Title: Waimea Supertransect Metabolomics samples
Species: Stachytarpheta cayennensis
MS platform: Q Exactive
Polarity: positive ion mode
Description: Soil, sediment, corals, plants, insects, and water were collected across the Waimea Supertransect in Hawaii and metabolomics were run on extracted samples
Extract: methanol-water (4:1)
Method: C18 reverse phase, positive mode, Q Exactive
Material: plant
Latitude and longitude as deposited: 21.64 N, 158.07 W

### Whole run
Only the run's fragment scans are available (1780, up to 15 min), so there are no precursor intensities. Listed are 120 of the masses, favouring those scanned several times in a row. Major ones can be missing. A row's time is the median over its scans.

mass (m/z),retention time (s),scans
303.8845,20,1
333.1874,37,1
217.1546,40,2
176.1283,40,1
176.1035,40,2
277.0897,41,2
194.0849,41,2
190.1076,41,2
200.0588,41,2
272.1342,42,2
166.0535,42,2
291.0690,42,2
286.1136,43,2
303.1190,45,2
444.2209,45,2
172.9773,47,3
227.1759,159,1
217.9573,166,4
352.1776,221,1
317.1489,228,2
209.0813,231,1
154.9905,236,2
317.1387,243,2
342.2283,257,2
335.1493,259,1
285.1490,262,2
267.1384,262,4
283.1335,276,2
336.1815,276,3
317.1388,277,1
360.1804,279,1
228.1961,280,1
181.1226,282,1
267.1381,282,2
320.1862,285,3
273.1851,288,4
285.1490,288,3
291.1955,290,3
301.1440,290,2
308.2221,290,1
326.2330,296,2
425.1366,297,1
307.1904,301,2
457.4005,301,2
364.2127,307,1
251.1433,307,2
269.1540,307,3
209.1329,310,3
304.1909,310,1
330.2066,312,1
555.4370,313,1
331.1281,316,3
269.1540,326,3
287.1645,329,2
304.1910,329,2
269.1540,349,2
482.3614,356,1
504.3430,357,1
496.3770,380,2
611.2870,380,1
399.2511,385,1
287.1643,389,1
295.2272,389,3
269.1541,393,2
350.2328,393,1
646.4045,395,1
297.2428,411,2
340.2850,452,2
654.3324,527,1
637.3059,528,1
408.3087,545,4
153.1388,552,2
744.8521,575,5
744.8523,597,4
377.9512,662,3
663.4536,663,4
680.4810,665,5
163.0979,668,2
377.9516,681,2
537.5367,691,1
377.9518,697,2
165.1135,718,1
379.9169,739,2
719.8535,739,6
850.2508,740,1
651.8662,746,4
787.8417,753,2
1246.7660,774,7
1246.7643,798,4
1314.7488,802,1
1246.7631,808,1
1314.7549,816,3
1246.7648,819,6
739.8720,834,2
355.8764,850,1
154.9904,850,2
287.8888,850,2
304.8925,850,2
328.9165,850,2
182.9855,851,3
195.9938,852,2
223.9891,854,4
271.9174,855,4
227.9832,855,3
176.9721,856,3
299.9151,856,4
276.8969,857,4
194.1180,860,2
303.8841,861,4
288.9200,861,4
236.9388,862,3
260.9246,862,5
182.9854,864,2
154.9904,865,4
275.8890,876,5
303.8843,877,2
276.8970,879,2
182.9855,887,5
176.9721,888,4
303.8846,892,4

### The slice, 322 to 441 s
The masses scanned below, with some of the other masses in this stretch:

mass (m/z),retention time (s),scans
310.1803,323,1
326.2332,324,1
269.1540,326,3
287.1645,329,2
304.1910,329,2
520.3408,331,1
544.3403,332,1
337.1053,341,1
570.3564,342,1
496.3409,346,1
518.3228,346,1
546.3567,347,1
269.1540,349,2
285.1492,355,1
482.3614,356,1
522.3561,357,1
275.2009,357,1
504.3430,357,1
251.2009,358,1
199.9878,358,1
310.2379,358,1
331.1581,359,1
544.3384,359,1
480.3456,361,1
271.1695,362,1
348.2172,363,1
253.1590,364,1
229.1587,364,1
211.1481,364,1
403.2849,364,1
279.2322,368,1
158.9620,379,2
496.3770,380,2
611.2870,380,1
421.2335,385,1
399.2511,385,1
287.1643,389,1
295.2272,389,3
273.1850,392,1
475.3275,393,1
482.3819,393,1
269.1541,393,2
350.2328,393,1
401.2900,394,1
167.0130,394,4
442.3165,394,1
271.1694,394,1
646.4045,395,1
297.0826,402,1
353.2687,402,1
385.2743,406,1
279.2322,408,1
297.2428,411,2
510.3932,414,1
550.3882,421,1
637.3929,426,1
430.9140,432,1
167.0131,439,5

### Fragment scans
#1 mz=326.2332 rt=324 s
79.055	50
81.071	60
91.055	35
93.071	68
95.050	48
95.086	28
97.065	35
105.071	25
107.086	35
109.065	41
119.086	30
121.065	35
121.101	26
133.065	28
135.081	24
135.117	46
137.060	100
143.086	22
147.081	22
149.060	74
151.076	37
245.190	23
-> Ion formula C18H32NO4+; adduct and structure open. (p = 0.99).
Peaks:
- 79.055 C6H7+
- 81.071 C6H9+
- 91.055 C7H7+
- 93.071 C7H9+
- 95.050 C6H7O+
- 95.086 C7H11+
- 97.065 C6H9O+
- 105.071 C8H9+
- 107.086 C8H11+
- 109.065 C7H9O+
- 119.086 C9H11+
- 121.065 C8H9O+
- 121.101 C9H13+
- 133.065 C9H9O+
- 135.081 C9H11O+
- 135.117 C10H15+
- 137.060 C8H9O2+
- 143.086 C11H11+
- 147.081 C10H11O+
- 149.060 C9H9O2+
- 151.076 C9H11O2+
- 245.190 C17H25O+

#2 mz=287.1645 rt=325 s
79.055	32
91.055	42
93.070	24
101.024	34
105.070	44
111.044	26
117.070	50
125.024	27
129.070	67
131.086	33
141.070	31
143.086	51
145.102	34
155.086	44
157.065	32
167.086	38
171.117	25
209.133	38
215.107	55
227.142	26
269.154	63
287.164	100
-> Ion formula C18H23O3+; adduct and structure open. (p = 0.98).
Chance of each structure for C18H24O4 [M+H-H2O]+:
- Latanoprost intermediate, O=C1CC2C(CC(O)C2CCC(O)CCc2ccccc2)O1: 6%
- none of these: 94%
Peaks:
- 79.055 C6H7+
- 91.055 C7H7+
- 93.070 C7H9+
- 101.024 C4H5O3+
- 105.070 C8H9+
- 111.044 C6H7O2+
- 117.070 C9H9+
- 125.024 C6H5O3+
- 129.070 C10H9+
- 131.086 C10H11+
- 141.070 C11H9+
- 143.086 C11H11+
- 145.102 C11H13+
- 155.086 C12H11+
- 157.065 C11H9O+
- 167.086 C13H11+
- 171.117 C13H15+
- 209.133 C16H17+
- 215.107 C14H15O2+
- 269.154 C18H21O2+
- 287.164 C18H23O3+ (precursor)

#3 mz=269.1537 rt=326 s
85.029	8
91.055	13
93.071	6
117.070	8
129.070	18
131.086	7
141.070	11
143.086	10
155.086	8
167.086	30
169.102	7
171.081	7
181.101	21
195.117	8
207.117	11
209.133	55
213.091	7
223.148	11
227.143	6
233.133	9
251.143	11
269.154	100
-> Ion formula C18H21O2+; adduct and structure open. (p = 1.00).
Peaks:
- 85.029 C4H5O2+
- 91.055 C7H7+
- 93.071 C7H9+
- 117.070 C9H9+
- 129.070 C10H9+
- 131.086 C10H11+
- 141.070 C11H9+
- 143.086 C11H11+
- 155.086 C12H11+
- 167.086 C13H11+
- 169.102 C13H13+
- 171.081 C12H11O+
- 181.101 C14H13+
- 195.117 C15H15+
- 207.117 C16H15+
- 209.133 C16H17+
- 233.133 C18H17+
- 251.143 C18H19O+
- 269.154 C18H21O2+ (precursor)

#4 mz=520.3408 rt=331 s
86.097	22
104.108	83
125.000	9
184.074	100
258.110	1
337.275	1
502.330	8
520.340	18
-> Level 3: LPC 18:2 | C26H50NO7P | [M+H]+.
Peaks:
- 86.097 C5H12N+
- 104.108 C5H14NO+
- 125.000 C2H6O4P+
- 184.074 C5H15NO4P+
- 502.330 C26H49NO6P+
- 520.340 C26H51NO7P+ (precursor)

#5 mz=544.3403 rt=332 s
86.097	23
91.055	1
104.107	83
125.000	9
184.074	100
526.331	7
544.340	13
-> [M+H]+ of LPC 20:4, C28H50NO7P (rule-based lipid annotation).
Peaks:
- 86.097 C5H12N+
- 104.107 C5H14NO+
- 125.000 C2H6O4P+
- 184.074 C5H15NO4P+
- 526.331 C28H49NO6P+
- 544.340 C28H51NO7P+ (precursor)

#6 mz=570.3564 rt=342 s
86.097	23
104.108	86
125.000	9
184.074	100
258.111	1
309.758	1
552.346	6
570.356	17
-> LPC 22:5, C30H52NO7P, [M+H]+; lysophosphatidylcholine by its class-specific fragments.
Peaks:
- 86.097 C5H12N+
- 104.108 C5H14NO+
- 125.000 C2H6O4P+
- 184.074 C5H15NO4P+
- 552.346 C30H51NO6P+
- 570.356 C30H53NO7P+ (precursor)

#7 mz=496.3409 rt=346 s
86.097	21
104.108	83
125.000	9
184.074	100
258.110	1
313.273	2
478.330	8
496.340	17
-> lysophosphatidylcholine; LPC 16:0; C24H50NO7P; [M+H]+.
Peaks:
- 86.097 C5H12N+
- 104.108 C5H14NO+
- 125.000 C2H6O4P+
- 184.074 C5H15NO4P+
- 478.330 C24H49NO6P+
- 496.340 C24H51NO7P+ (precursor)

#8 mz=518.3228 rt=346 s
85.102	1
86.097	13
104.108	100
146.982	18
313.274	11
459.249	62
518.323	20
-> Appears at about the same time as scan 7, and together they fit one molecule, C24H50NO7P, as [M+H]+ there and [M+Na]+ here. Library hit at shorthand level: LPC 16:0 | C24H50NO7P | [M+Na]+.
Peaks:
- 85.102 C6H13+
- 86.097 C5H12N+
- 104.108 C5H14NO+
- 146.982 C2H5NaO4P+
- 313.274 C19H37O3+
- 459.249 C21H41NaO7P+
- 518.323 C24H50NNaO7P+ (precursor)

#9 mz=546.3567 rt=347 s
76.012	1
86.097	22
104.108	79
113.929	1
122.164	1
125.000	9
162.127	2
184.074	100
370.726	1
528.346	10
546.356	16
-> [M+H]+ of LPC 20:3, C28H52NO7P (rule-based lipid annotation). Double-bond position and branching are not determined.
Peaks:
- 86.097 C5H12N+
- 104.108 C5H14NO+
- 125.000 C2H6O4P+
- 184.074 C5H15NO4P+
- 528.346 C28H51NO6P+
- 546.356 C28H53NO7P+ (precursor)

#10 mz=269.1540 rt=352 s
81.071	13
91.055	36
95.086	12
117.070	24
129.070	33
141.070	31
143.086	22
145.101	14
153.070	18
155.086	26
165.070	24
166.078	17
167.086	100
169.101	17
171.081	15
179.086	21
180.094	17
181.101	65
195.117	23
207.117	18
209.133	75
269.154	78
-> Ion formula C18H21O2+; adduct and structure open. (p = 1.00).
Peaks:
- 81.071 C6H9+
- 91.055 C7H7+
- 95.086 C7H11+
- 117.070 C9H9+
- 129.070 C10H9+
- 141.070 C11H9+
- 143.086 C11H11+
- 145.101 C11H13+
- 153.070 C12H9+
- 155.086 C12H11+
- 165.070 C13H9+
- 166.078 C13H10+•
- 167.086 C13H11+
- 169.101 C13H13+
- 171.081 C12H11O+
- 179.086 C14H11+
- 180.094 C14H12+•
- 181.101 C14H13+
- 195.117 C15H15+
- 207.117 C16H15+
- 209.133 C16H17+
- 269.154 C18H21O2+ (precursor)

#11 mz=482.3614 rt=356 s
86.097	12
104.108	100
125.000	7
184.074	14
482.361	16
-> Likely the lipid LPC O-16:0 (C24H52NO6P, [M+H]+). (p = 0.84).
Peaks:
- 86.097 C5H12N+
- 104.108 C5H14NO+
- 125.000 C2H6O4P+
- 184.074 C5H15NO4P+
- 482.361 C24H53NO6P+ (precursor)

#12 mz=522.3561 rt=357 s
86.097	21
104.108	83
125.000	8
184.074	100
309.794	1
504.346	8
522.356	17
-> Lipid: LPC 18:1 (C26H52NO7P, [M+H]+).
Peaks:
- 86.097 C5H12N+
- 104.108 C5H14NO+
- 125.000 C2H6O4P+
- 184.074 C5H15NO4P+
- 504.346 C26H51NO6P+
- 522.356 C26H53NO7P+ (precursor)

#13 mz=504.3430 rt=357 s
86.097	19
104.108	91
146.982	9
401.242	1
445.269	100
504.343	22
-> Appears at about the same time as scan 11, and together they fit one molecule, C24H52NO6P, as [M+H]+ there and [M+Na]+ here. A weak lead: LPC O-16:0, C24H52NO6P, [M+Na]+. (p = 0.64).
Peaks:
- 86.097 C5H12N+
- 104.108 C5H14NO+
- 146.982 C2H5NaO4P+
- 445.269 C21H43NaO6P+
- 504.343 C24H52NNaO6P+ (precursor)

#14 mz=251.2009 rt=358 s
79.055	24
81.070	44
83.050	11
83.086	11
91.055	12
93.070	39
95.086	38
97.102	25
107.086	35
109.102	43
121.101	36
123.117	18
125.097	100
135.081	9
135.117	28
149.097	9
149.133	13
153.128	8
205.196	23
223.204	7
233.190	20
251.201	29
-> Ion formula C16H27O2+; adduct and structure open. (p = 1.00).
Peaks:
- 79.055 C6H7+
- 81.070 C6H9+
- 83.050 C5H7O+
- 83.086 C6H11+
- 91.055 C7H7+
- 93.070 C7H9+
- 95.086 C7H11+
- 97.102 C7H13+
- 107.086 C8H11+
- 109.102 C8H13+
- 121.101 C9H13+
- 123.117 C9H15+
- 125.097 C8H13O+
- 135.081 C9H11O+
- 135.117 C10H15+
- 149.097 C10H13O+
- 149.133 C11H17+
- 153.128 C10H17O+
- 205.196 C15H25+
- 233.190 C16H25O+
- 251.201 C16H27O2+ (precursor)

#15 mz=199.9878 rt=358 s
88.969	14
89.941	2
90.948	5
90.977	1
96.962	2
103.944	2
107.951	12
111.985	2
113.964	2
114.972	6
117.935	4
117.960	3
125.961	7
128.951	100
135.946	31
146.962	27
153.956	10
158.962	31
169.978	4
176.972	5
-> Likely inorganic or metal-containing ion. (p = 0.80)

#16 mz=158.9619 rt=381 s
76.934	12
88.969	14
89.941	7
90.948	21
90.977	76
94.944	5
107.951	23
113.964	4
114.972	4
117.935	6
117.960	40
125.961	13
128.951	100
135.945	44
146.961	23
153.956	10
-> Likely salt cluster ion. (p = 0.80)

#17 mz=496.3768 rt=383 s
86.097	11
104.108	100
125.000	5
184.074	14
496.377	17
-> Likely the lipid LPC O-17:0 (C25H54NO6P, [M+H]+). (p = 0.80).
Peaks:
- 86.097 C5H12N+
- 104.108 C5H14NO+
- 125.000 C2H6O4P+
- 184.074 C5H15NO4P+
- 496.377 C25H55NO6P+ (precursor)

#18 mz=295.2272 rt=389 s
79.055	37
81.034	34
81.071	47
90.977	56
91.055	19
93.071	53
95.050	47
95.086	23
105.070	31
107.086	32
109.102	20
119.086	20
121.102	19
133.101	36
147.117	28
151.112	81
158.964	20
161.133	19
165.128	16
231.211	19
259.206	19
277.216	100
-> Likely the lipid FA 18:3;O (C18H30O3, [M+H]+). (p = 0.79).
Peaks:
- 79.055 C6H7+
- 81.034 C5H5O+
- 81.071 C6H9+
- 91.055 C7H7+
- 93.071 C7H9+
- 95.050 C6H7O+
- 95.086 C7H11+
- 105.070 C8H9+
- 107.086 C8H11+
- 109.102 C8H13+
- 119.086 C9H11+
- 121.102 C9H13+
- 133.101 C10H13+
- 147.117 C11H15+
- 151.112 C10H15O+
- 161.133 C12H17+
- 165.128 C11H17O+
- 259.206 C18H27O+
- 277.216 C18H29O2+

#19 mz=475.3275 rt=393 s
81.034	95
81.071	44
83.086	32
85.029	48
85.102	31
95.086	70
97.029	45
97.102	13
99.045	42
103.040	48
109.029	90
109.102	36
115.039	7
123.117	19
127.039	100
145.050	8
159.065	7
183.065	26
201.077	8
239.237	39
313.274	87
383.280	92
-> Ion formula probably C25H47O8+. This ion alone may not settle the call. (p = 0.81).
Peaks:
- 81.034 C5H5O+
- 81.071 C6H9+
- 83.086 C6H11+
- 85.029 C4H5O2+
- 85.102 C6H13+
- 95.086 C7H11+
- 97.029 C5H5O2+
- 97.102 C7H13+
- 99.045 C5H7O2+
- 103.040 C4H7O3+
- 109.029 C6H5O2+
- 109.102 C8H13+
- 115.039 C5H7O3+
- 123.117 C9H15+
- 127.039 C6H7O3+
- 145.050 C6H9O4+
- 159.065 C7H11O4+
- 183.065 C9H11O4+
- 201.077 C9H13O5+
- 313.274 C19H37O3+
- 383.280 C22H39O5+

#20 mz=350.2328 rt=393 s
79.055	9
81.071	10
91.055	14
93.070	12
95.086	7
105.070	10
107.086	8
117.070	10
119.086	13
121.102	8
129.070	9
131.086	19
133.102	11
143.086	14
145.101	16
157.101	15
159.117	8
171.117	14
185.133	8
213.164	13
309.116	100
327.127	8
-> C20H32NO4+; most likely C20H28O4 as [M+NH4]+. No structure assigned. (p = 0.78).
Peaks:
- 79.055 C6H7+
- 81.071 C6H9+
- 91.055 C7H7+
- 93.070 C7H9+
- 95.086 C7H11+
- 105.070 C8H9+
- 107.086 C8H11+
- 117.070 C9H9+
- 119.086 C9H11+
- 121.102 C9H13+
- 129.070 C10H9+
- 131.086 C10H11+
- 133.102 C10H13+
- 143.086 C11H11+
- 145.101 C11H13+
- 157.101 C12H13+
- 159.117 C12H15+
- 171.117 C13H15+
- 185.133 C14H17+

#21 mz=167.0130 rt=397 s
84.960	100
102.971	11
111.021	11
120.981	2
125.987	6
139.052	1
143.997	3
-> Likely inorganic or metal-containing ion. (p = 0.80)

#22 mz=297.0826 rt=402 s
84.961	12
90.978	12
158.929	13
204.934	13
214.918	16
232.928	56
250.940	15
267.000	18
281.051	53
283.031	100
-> Likely siloxane background ion. A better scan would help confirm this. (p = 0.93)

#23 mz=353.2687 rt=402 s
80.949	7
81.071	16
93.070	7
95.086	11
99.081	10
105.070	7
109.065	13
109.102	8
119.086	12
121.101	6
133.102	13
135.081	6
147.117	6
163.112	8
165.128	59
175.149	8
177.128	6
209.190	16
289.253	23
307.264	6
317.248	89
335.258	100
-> C21H37O4+; most likely C21H36O4 as [M+H]+. No structure assigned. (p = 0.89).
Peaks:
- 81.071 C6H9+
- 93.070 C7H9+
- 95.086 C7H11+
- 99.081 C6H11O+
- 105.070 C8H9+
- 109.065 C7H9O+
- 109.102 C8H13+
- 119.086 C9H11+
- 121.101 C9H13+
- 133.102 C10H13+
- 135.081 C9H11O+
- 147.117 C11H15+
- 163.112 C11H15O+
- 165.128 C11H17O+
- 175.149 C13H19+
- 177.128 C12H17O+
- 209.190 C14H25O+
- 307.264 C20H35O2+
- 317.248 C21H33O2+

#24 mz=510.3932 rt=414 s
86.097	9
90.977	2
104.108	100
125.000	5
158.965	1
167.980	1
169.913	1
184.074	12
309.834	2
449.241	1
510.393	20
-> Likely the lipid LPC O-18:0 (C26H56NO6P, [M+H]+). (p = 0.76).
Peaks:
- 86.097 C5H12N+
- 104.108 C5H14NO+
- 125.000 C2H6O4P+
- 184.074 C5H15NO4P+
- 510.393 C26H57NO6P+ (precursor)

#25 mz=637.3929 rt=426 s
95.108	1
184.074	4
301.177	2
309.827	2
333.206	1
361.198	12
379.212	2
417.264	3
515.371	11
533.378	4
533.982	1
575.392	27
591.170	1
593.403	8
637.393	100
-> C33H58NaO10+; most likely C33H58O10 as [M+Na]+. No structure assigned.

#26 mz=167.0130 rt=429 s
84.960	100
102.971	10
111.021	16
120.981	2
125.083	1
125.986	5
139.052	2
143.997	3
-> Likely inorganic or metal-containing ion. (p = 0.80)

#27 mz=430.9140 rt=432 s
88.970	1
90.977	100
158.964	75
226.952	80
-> Likely salt cluster ion. (p = 0.84)

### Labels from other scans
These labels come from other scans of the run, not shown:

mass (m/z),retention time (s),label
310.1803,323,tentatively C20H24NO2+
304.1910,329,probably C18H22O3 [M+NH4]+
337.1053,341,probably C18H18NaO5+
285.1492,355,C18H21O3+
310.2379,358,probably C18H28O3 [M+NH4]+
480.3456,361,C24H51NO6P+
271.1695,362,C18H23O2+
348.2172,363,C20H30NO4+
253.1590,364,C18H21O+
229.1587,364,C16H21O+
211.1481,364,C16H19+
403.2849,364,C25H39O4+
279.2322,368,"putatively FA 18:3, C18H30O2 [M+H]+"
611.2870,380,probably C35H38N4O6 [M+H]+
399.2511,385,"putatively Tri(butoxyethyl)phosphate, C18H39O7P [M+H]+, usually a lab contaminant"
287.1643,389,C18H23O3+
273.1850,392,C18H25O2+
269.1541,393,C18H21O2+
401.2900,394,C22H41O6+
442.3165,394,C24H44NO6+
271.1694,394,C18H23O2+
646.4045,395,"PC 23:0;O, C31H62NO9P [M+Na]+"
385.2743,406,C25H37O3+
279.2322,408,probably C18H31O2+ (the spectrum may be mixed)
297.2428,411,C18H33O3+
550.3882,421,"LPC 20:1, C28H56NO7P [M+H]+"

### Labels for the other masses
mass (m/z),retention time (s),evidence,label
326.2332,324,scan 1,C18H32NO4+
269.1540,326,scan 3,C18H21O2+
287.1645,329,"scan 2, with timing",probably [M+H]+ of the molecule that gives 304.1910 (C18H22O3)
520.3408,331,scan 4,"LPC 18:2, C26H50NO7P [M+H]+"
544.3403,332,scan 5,"LPC 20:4, C28H50NO7P [M+H]+"
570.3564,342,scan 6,"LPC 22:5, C30H52NO7P [M+H]+"
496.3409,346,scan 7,"LPC 16:0, C24H50NO7P [M+H]+"
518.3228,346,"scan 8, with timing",probably [M+Na]+ of the molecule that gives 496.3409 (LPC 16:0)
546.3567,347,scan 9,"LPC 20:3, C28H52NO7P [M+H]+"
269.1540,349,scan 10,C18H21O2+
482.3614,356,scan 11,"likely LPC O-16:0, C24H52NO6P [M+H]+"
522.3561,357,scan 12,"LPC 18:1, C26H52NO7P [M+H]+"
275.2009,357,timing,probably [M+H-H2O]+ of the molecule that gives 310.2379 (C18H28O3)
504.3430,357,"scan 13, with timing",probably [M+Na]+ of the molecule that gives 482.3614 (likely LPC O-16:0)
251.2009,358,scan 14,C16H27O2+
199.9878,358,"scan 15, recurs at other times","probably an inorganic or metal-containing ion (perhaps background, or a peak's tail)"
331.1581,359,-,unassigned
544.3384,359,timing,probably [M+Na]+ of the molecule that gives 522.3561 (LPC 18:1)
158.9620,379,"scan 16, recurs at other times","probably a salt cluster ion (perhaps background, or a peak's tail)"
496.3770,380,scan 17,"likely LPC O-17:0, C25H54NO6P [M+H]+"
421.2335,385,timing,"probably [M+Na]+ of the molecule that gives 399.2511 (putatively Tri(butoxyethyl)phosphate), usually a lab contaminant"
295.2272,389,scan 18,"likely FA 18:3;O, C18H30O3 [M+H]+"
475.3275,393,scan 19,tentatively C25H47O8+
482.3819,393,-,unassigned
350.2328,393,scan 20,probably C20H28O4 [M+NH4]+
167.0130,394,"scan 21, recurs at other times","probably an inorganic or metal-containing ion (perhaps background, or a peak's tail)"
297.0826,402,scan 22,probably a siloxane background ion
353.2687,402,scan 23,probably C21H36O4 [M+H]+
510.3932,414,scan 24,"likely LPC O-18:0, C26H56NO6P [M+H]+"
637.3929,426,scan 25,probably C33H58O10 [M+Na]+
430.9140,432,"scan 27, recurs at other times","probably a salt cluster ion (perhaps background, or a peak's tail)"
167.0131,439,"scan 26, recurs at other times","probably an inorganic or metal-containing ion (perhaps background, or a peak's tail)"

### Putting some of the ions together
- At 329 s, 2 masses probably come from one molecule, C18H22O3: 304.1910 [M+NH4]+ and 287.1645 [M+H]+.
- At 346 s, 2 masses probably come from one molecule, LPC 16:0 (C24H50NO7P): 496.3409 [M+H]+ and 518.3228 [M+Na]+.
- At 356 s, 2 masses probably come from one molecule, likely LPC O-16:0 (C24H52NO6P): 482.3614 [M+H]+ and 504.3430 [M+Na]+.
- At 357 s, 2 masses probably come from one molecule, LPC 18:1 (C26H52NO7P): 522.3561 [M+H]+ and 544.3384 [M+Na]+.
- At 358 s, 2 masses probably come from one molecule, C18H28O3: 310.2379 [M+NH4]+ and 275.2009 [M+H-H2O]+.
- At 385 s, 2 masses probably come from one molecule, putatively Tri(butoxyethyl)phosphate (C18H39O7P), usually a lab contaminant: 399.2511 [M+H]+ and 421.2335 [M+Na]+.